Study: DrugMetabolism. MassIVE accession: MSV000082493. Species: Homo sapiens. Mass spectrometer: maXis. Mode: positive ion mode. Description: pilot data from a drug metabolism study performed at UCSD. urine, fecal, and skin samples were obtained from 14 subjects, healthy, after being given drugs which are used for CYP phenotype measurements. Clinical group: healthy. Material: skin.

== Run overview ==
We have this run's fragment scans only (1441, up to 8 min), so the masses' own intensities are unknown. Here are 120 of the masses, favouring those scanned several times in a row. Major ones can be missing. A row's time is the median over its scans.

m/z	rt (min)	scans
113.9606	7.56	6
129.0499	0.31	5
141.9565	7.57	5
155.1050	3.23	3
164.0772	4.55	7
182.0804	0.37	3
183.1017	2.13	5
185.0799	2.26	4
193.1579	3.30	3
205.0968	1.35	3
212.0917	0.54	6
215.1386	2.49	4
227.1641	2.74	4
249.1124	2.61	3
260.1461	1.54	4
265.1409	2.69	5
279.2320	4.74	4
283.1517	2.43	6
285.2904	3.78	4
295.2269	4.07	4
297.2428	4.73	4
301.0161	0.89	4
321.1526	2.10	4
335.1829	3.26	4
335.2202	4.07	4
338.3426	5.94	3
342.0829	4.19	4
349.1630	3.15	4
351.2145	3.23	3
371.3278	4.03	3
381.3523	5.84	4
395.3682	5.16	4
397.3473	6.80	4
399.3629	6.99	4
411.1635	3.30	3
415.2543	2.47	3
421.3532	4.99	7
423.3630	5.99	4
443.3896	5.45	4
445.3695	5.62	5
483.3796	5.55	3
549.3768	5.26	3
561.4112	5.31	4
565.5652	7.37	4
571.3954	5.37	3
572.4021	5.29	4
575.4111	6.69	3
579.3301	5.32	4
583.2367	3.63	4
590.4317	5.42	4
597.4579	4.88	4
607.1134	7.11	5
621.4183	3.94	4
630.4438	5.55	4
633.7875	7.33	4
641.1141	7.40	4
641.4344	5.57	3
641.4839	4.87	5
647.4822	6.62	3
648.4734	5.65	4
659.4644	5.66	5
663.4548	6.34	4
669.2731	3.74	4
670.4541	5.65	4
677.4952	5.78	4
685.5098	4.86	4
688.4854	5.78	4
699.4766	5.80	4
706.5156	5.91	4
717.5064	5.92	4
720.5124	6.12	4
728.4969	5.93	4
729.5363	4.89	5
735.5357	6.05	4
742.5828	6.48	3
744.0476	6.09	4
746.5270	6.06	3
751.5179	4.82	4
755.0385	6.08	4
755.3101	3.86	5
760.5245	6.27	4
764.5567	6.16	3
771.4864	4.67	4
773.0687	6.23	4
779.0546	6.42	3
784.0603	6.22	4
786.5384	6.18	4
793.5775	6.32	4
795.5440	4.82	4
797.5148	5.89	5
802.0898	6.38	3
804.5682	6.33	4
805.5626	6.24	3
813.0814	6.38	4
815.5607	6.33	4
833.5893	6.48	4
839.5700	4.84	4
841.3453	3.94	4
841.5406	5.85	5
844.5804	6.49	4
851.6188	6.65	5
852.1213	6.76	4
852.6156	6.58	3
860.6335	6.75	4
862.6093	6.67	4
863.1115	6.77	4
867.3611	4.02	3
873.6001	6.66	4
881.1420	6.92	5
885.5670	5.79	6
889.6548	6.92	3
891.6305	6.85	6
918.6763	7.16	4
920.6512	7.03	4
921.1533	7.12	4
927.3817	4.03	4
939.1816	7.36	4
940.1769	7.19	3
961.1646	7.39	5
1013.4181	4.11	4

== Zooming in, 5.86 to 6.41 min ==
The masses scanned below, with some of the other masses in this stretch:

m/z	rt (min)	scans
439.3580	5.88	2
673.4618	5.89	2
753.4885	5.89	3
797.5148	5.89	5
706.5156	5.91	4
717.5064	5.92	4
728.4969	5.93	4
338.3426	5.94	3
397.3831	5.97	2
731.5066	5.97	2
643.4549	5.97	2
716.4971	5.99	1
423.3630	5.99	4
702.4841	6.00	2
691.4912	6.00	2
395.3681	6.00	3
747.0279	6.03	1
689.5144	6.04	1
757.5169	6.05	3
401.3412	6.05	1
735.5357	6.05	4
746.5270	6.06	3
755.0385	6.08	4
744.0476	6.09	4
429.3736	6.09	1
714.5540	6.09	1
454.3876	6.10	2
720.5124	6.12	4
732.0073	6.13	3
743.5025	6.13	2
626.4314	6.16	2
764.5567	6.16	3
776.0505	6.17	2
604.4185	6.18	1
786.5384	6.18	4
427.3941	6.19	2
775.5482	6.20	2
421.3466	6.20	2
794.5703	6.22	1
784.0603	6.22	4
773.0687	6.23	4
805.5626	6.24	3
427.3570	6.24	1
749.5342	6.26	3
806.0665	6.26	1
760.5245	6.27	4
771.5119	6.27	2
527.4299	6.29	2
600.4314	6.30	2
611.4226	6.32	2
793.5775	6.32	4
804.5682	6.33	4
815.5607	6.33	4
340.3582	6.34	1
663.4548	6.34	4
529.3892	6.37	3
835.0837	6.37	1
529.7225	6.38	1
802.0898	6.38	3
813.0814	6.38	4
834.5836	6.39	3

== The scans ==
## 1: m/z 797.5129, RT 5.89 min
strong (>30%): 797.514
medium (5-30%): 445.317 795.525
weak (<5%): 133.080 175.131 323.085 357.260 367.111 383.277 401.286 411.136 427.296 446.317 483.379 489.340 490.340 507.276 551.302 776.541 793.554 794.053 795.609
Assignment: Best ion formula, uncertain: C45H75NaO8P+. This ion alone may not settle the call.

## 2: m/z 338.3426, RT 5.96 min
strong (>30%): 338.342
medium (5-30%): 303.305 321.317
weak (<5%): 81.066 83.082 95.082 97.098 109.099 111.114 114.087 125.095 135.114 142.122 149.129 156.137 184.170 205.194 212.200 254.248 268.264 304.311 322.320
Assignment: [M+H]+ of FA 22:1 amide, C22H43NO.
Assigned peaks: 338.342 precursor; 321.317 C22H41O+; 303.305 C22H39+; 268.264 C17H34NO+; 254.248 C16H32NO+; 212.200 C13H26NO+; 184.170 C11H22NO+; 156.137 C9H18NO+; 142.122 C8H16NO+; 125.095 C8H13O+; 109.099 C8H13+

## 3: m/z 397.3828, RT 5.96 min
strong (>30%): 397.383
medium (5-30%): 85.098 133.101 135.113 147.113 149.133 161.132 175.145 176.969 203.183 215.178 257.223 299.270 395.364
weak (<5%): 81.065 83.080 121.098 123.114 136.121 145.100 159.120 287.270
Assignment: Best ion formula, uncertain: C29H49+.

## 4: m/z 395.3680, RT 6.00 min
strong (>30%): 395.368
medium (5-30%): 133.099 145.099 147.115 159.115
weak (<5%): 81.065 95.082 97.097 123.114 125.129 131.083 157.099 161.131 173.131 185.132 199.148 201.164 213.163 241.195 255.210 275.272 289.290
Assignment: Best ion formula, uncertain: C29H47+. Likely class: Steroids and steroid derivatives.
Assigned peaks: 395.368 precursor; 289.290 C21H37+; 275.272 C20H35+; 255.210 C19H27+; 241.195 C18H25+; 213.163 C16H21+; 201.164 C15H21+; 199.148 C15H19+; 185.132 C14H17+; 173.131 C13H17+; 161.131 C12H17+; 159.115 C12H15+; 157.099 C12H13+; 147.115 C11H15+; 145.099 C11H13+; 131.083 C10H11+
Chance of each structure: Ikshusterol, CCC(CCC(C)C1CCC2C3C(O)C=C4CC(O)CCC4(C)C3CCC12C)C(C)C as [M+H-2H2O]+ 19%; Stigmast-4-ene-3,6-diol, CCC(CCC(C)C1CCC2C3CC(O)C4=CC(O)CCC4(C)C3CCC12C)C(C)C as [M+H-2H2O]+ 4%; CCC(CCC(C)C1CCC2C3C=CC4=CC=CCC4(C)C3CCC12C)C(C)C as [M+H]+ 4%; none of these 73%

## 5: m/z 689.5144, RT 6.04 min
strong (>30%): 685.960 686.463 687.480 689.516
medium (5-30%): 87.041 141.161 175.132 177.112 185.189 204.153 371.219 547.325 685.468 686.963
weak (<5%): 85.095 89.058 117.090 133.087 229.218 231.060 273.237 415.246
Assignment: Best ion formula, uncertain: C36H74NaO10+. This ion alone may not settle the call. Some main peaks are unassigned, so the spectrum may be mixed.

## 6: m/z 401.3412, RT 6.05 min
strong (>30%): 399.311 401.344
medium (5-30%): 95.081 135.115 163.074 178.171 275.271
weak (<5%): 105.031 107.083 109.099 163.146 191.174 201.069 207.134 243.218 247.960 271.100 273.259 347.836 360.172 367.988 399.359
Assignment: Best ion formula, uncertain: C27H45O2+. This scan alone may not settle the call.

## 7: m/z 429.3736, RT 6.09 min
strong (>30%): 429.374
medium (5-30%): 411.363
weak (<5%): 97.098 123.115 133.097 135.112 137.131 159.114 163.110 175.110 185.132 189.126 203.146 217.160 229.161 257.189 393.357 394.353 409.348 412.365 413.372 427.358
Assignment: C29H49O2+; most likely C29H48O2 as [M+H]+. No structure assigned.
Assigned peaks: 429.374 precursor; 411.363 C29H47O+; 257.189 C18H25O+; 189.126 C13H17O+; 185.132 C14H17+; 175.110 C12H15O+; 163.110 C11H15O+; 159.114 C12H15+; 137.131 C10H17+
Chance of each structure for C29H48O2 [M+H]+: CCC(CCC(C)C1CCC2C3C(=O)C=C4CC(O)CCC4(C)C3CCC12C)C(C)C 12%; CCC(CCC(C)C1CCC2C3C(C=O)=C4CC(O)CCC4(C)C3CCC12C)C(C)C 8%; Stigmastane-3,6-dione, CCC(CCC(C)C1CCC2C3CC(=O)C4CC(=O)CCC4(C)C3CCC12C)C(C)C 4%; none of these 76%

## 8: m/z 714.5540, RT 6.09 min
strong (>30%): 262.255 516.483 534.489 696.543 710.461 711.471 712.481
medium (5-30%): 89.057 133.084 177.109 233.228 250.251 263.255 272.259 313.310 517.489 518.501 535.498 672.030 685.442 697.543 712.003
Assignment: Best ion formula, uncertain: C40H76NO9+. Likely class: Sphingolipids.
Assigned peaks: 696.543 C40H74NO8+; 534.489 C34H64NO3+; 313.310 C20H41O2+; 272.259 C16H34NO2+; 262.255 C18H32N+; 250.251 C17H32N+

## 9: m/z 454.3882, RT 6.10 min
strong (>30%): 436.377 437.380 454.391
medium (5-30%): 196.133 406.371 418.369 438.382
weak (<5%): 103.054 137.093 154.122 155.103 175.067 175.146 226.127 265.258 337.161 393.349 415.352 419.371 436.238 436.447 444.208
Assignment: Best ion formula, uncertain: C27H52NO4+.
Assigned peaks: 454.391 precursor; 436.377 C27H50NO3+; 418.369 C27H48NO2+; 406.371 C26H48NO2+; 196.133 C11H18NO2+; 175.146 C13H19+

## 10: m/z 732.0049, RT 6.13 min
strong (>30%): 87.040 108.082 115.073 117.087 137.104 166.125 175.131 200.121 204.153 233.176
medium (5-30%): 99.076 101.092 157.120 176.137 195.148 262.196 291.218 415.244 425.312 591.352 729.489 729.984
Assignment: Low-mass fragments fit 108.082 C7H10N+.

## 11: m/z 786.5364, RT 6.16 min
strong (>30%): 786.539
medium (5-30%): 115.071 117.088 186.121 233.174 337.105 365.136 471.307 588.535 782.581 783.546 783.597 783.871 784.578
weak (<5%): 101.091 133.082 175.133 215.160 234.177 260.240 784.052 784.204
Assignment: Not annotated.

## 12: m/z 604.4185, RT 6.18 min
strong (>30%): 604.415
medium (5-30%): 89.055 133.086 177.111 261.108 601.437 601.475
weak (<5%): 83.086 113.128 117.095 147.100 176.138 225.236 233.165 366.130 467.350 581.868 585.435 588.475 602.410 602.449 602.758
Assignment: Low-mass fragments fit 83.086 C6H11+.

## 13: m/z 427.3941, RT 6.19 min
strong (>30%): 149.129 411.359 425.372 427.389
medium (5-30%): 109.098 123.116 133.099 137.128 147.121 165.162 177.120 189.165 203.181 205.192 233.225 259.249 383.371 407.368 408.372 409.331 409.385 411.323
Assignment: Best ion formula, uncertain: C30H51O+.

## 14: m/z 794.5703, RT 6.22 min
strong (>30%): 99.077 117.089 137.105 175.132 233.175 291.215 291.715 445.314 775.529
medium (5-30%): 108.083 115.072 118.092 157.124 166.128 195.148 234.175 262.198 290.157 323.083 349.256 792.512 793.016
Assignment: Best ion formula, uncertain: C43H82NNaO8P+. This ion alone may not settle the call.

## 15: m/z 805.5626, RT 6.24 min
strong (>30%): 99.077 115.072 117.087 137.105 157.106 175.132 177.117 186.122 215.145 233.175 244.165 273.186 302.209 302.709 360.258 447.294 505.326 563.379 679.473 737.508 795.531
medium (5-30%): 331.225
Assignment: Tentatively the lipid PC 38:7 (C46H78NO8P, [M+H]+). What was isolated is the M+1 isotope of that ion.

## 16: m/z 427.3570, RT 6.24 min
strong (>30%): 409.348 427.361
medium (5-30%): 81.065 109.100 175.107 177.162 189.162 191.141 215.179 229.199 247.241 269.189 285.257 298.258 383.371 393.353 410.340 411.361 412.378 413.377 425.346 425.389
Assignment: Tentative formulas, best first: C29H47O2+, score 0.91. Assuming C29H47O2+: assigned ions: 409.348 C29H45O+, 285.257 C21H33+, 269.189 C19H25O+, 247.241 C18H31+, 215.179 C16H23+, 191.141 C13H19O+, 189.162 C14H21+, 177.162 C13H21+, 109.100 C8H13+.

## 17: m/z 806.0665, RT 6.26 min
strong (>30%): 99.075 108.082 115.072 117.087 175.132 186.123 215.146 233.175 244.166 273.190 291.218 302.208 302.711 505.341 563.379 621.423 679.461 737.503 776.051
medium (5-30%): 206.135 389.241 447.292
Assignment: Mass differences fit CH2O to 776.051. Low-mass fragments fit 108.082 C7H10N+.

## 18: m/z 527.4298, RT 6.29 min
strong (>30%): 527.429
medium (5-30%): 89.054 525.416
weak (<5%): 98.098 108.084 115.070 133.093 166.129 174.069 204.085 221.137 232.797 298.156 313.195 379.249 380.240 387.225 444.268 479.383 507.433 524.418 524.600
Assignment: Best ion formula, uncertain: C29H60NaO6+. This ion alone may not settle the call.

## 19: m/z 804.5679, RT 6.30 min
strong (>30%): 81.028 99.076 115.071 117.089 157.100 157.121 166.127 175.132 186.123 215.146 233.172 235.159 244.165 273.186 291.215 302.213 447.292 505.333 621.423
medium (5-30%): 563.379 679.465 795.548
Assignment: Best ion formula, uncertain: C45H79N3O7P+. This ion alone may not settle the call.
Assigned peaks: 679.465 C39H68O7P+; 621.423 C36H62O6P+; 505.333 C25H50N2O6P+; 302.213 C19H28NO2+; 273.186 C18H25O2+; 244.165 C11H22N3O3+; 233.172 C12H25O4+; 186.123 C8H16N3O2+; 175.132 C9H19O3+; 157.121 C9H17O2+; 157.100 C12H13+

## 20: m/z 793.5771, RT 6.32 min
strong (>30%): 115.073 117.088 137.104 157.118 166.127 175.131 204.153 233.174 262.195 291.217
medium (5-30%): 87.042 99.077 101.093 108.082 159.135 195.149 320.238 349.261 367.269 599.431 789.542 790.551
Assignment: Best ion formula, uncertain: C44H83NaO8P+. This ion alone may not settle the call.

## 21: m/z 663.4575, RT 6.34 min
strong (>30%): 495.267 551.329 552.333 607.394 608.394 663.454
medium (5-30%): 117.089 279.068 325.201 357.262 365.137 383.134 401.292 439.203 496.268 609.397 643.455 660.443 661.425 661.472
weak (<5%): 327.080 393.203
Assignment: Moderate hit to Tris(2,4-di-tert-butylphenyl)phosphate, CC(C)(C)c1cc(C(C)(C)C)ccc1OP(=O)(Oc1ccc(C(C)(C)C)cc1C(C)(C)C)Oc1ccc(C(C)(C)C)cc1C(C)(C)C; C42H63O4P as [M+H]+. The formula is firmer than the structure.
Assigned peaks: 663.454 precursor; 607.394 C38H56O4P+; 551.329 C34H48O4P+; 495.267 C30H40O4P+; 439.203 C26H32O4P+

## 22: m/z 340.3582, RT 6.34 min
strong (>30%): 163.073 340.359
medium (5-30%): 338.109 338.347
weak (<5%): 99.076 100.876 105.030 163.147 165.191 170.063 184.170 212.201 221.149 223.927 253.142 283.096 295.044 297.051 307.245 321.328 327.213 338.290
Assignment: Best ion formula, uncertain: C22H46NO+. This scan alone may not settle the call.

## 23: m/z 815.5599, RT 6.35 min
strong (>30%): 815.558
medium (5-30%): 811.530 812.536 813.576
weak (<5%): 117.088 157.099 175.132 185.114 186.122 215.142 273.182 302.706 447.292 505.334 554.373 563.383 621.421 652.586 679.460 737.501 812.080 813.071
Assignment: Best ion formula, uncertain: C46H81NaO8P+. This ion alone may not settle the call.

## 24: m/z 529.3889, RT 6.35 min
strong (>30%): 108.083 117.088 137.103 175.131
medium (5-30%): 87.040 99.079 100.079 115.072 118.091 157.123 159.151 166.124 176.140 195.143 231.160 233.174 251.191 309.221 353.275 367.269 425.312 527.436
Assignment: Best ion formula, uncertain: C33H53O5+. This ion alone may not settle the call. Some main peaks are unassigned, so the spectrum may be mixed.

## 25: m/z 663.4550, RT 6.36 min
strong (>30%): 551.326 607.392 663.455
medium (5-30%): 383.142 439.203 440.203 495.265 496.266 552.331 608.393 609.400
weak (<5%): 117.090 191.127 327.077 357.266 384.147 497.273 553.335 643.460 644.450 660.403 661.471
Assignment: Level 2: Tris(2,4-di-tert-butylphenyl)phosphate | C42H63O4P | [M+H]+ | c1cc(OP(=O)(Oc2ccc(C(C)(C)C)cc2C(C)(C)C)Oc2ccc(C(C)(C)C)cc2C(C)(C)C)c(C(C)(C)C)cc1C(C)(C)C.
Assigned peaks: 663.455 precursor; 609.400 C38H58O4P+; 607.392 C38H56O4P+; 551.326 C34H48O4P+; 495.265 C30H40O4P+; 439.203 C26H32O4P+; 383.142 C22H24O4P+

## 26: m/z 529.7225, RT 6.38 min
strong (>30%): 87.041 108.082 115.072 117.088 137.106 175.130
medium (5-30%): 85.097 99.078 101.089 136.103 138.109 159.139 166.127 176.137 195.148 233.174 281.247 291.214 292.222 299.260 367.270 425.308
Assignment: Low-mass fragments fit 108.082 C7H10N+.

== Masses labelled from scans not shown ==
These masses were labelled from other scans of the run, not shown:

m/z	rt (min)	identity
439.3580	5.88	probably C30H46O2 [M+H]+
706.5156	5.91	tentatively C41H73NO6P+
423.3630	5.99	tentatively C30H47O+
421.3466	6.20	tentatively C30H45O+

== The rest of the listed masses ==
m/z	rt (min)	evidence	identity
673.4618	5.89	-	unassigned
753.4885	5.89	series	probably an ethoxylated polymer, one of a series 44.026 Da apart in neutral mass
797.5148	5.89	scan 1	tentatively C45H75NaO8P+, in a PEG-type series, so probably a contaminant
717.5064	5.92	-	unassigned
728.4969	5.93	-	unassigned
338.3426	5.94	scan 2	FA 22:1 amide, C22H43NO [M+H]+, usually a lab contaminant
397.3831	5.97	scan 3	tentatively C29H49+
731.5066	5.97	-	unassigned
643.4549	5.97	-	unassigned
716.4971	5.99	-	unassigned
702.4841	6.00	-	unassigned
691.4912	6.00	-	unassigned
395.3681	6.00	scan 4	tentatively C29H47+
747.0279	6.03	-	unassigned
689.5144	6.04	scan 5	tentatively C36H74NaO10+ (the spectrum may be mixed)
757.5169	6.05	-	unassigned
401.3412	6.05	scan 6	tentatively C27H45O2+
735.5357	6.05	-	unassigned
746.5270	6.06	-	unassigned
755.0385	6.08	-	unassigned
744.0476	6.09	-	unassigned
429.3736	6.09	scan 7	probably C29H48O2 [M+H]+
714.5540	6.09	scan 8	tentatively C40H76NO9+
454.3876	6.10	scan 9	tentatively C27H52NO4+
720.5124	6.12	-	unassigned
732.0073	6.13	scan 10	unassigned
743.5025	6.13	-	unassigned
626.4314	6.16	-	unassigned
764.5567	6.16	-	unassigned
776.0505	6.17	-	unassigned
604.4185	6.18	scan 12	unassigned
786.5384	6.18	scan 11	unassigned
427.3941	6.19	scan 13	tentatively C30H51O+
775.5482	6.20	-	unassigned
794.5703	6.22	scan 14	tentatively C43H82NNaO8P+
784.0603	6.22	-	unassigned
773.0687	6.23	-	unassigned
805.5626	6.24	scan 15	perhaps an isotope peak of C46H79NO8P+
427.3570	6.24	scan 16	unassigned
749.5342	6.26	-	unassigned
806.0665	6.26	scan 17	unassigned
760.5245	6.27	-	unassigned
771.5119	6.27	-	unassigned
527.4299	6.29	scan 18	tentatively C29H60NaO6+
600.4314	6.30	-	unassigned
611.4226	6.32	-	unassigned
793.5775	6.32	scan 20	tentatively C44H83NaO8P+
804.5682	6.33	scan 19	tentatively C45H79N3O7P+
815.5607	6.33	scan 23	tentatively C46H81NaO8P+
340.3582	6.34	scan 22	tentatively C22H46NO+
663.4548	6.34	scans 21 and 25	putatively Tris(2,4-di-tert-butylphenyl)phosphate, C42H63O4P [M+H]+, usually a lab contaminant
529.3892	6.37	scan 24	tentatively C33H53O5+ (the spectrum may be mixed)
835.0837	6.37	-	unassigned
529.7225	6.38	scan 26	unassigned
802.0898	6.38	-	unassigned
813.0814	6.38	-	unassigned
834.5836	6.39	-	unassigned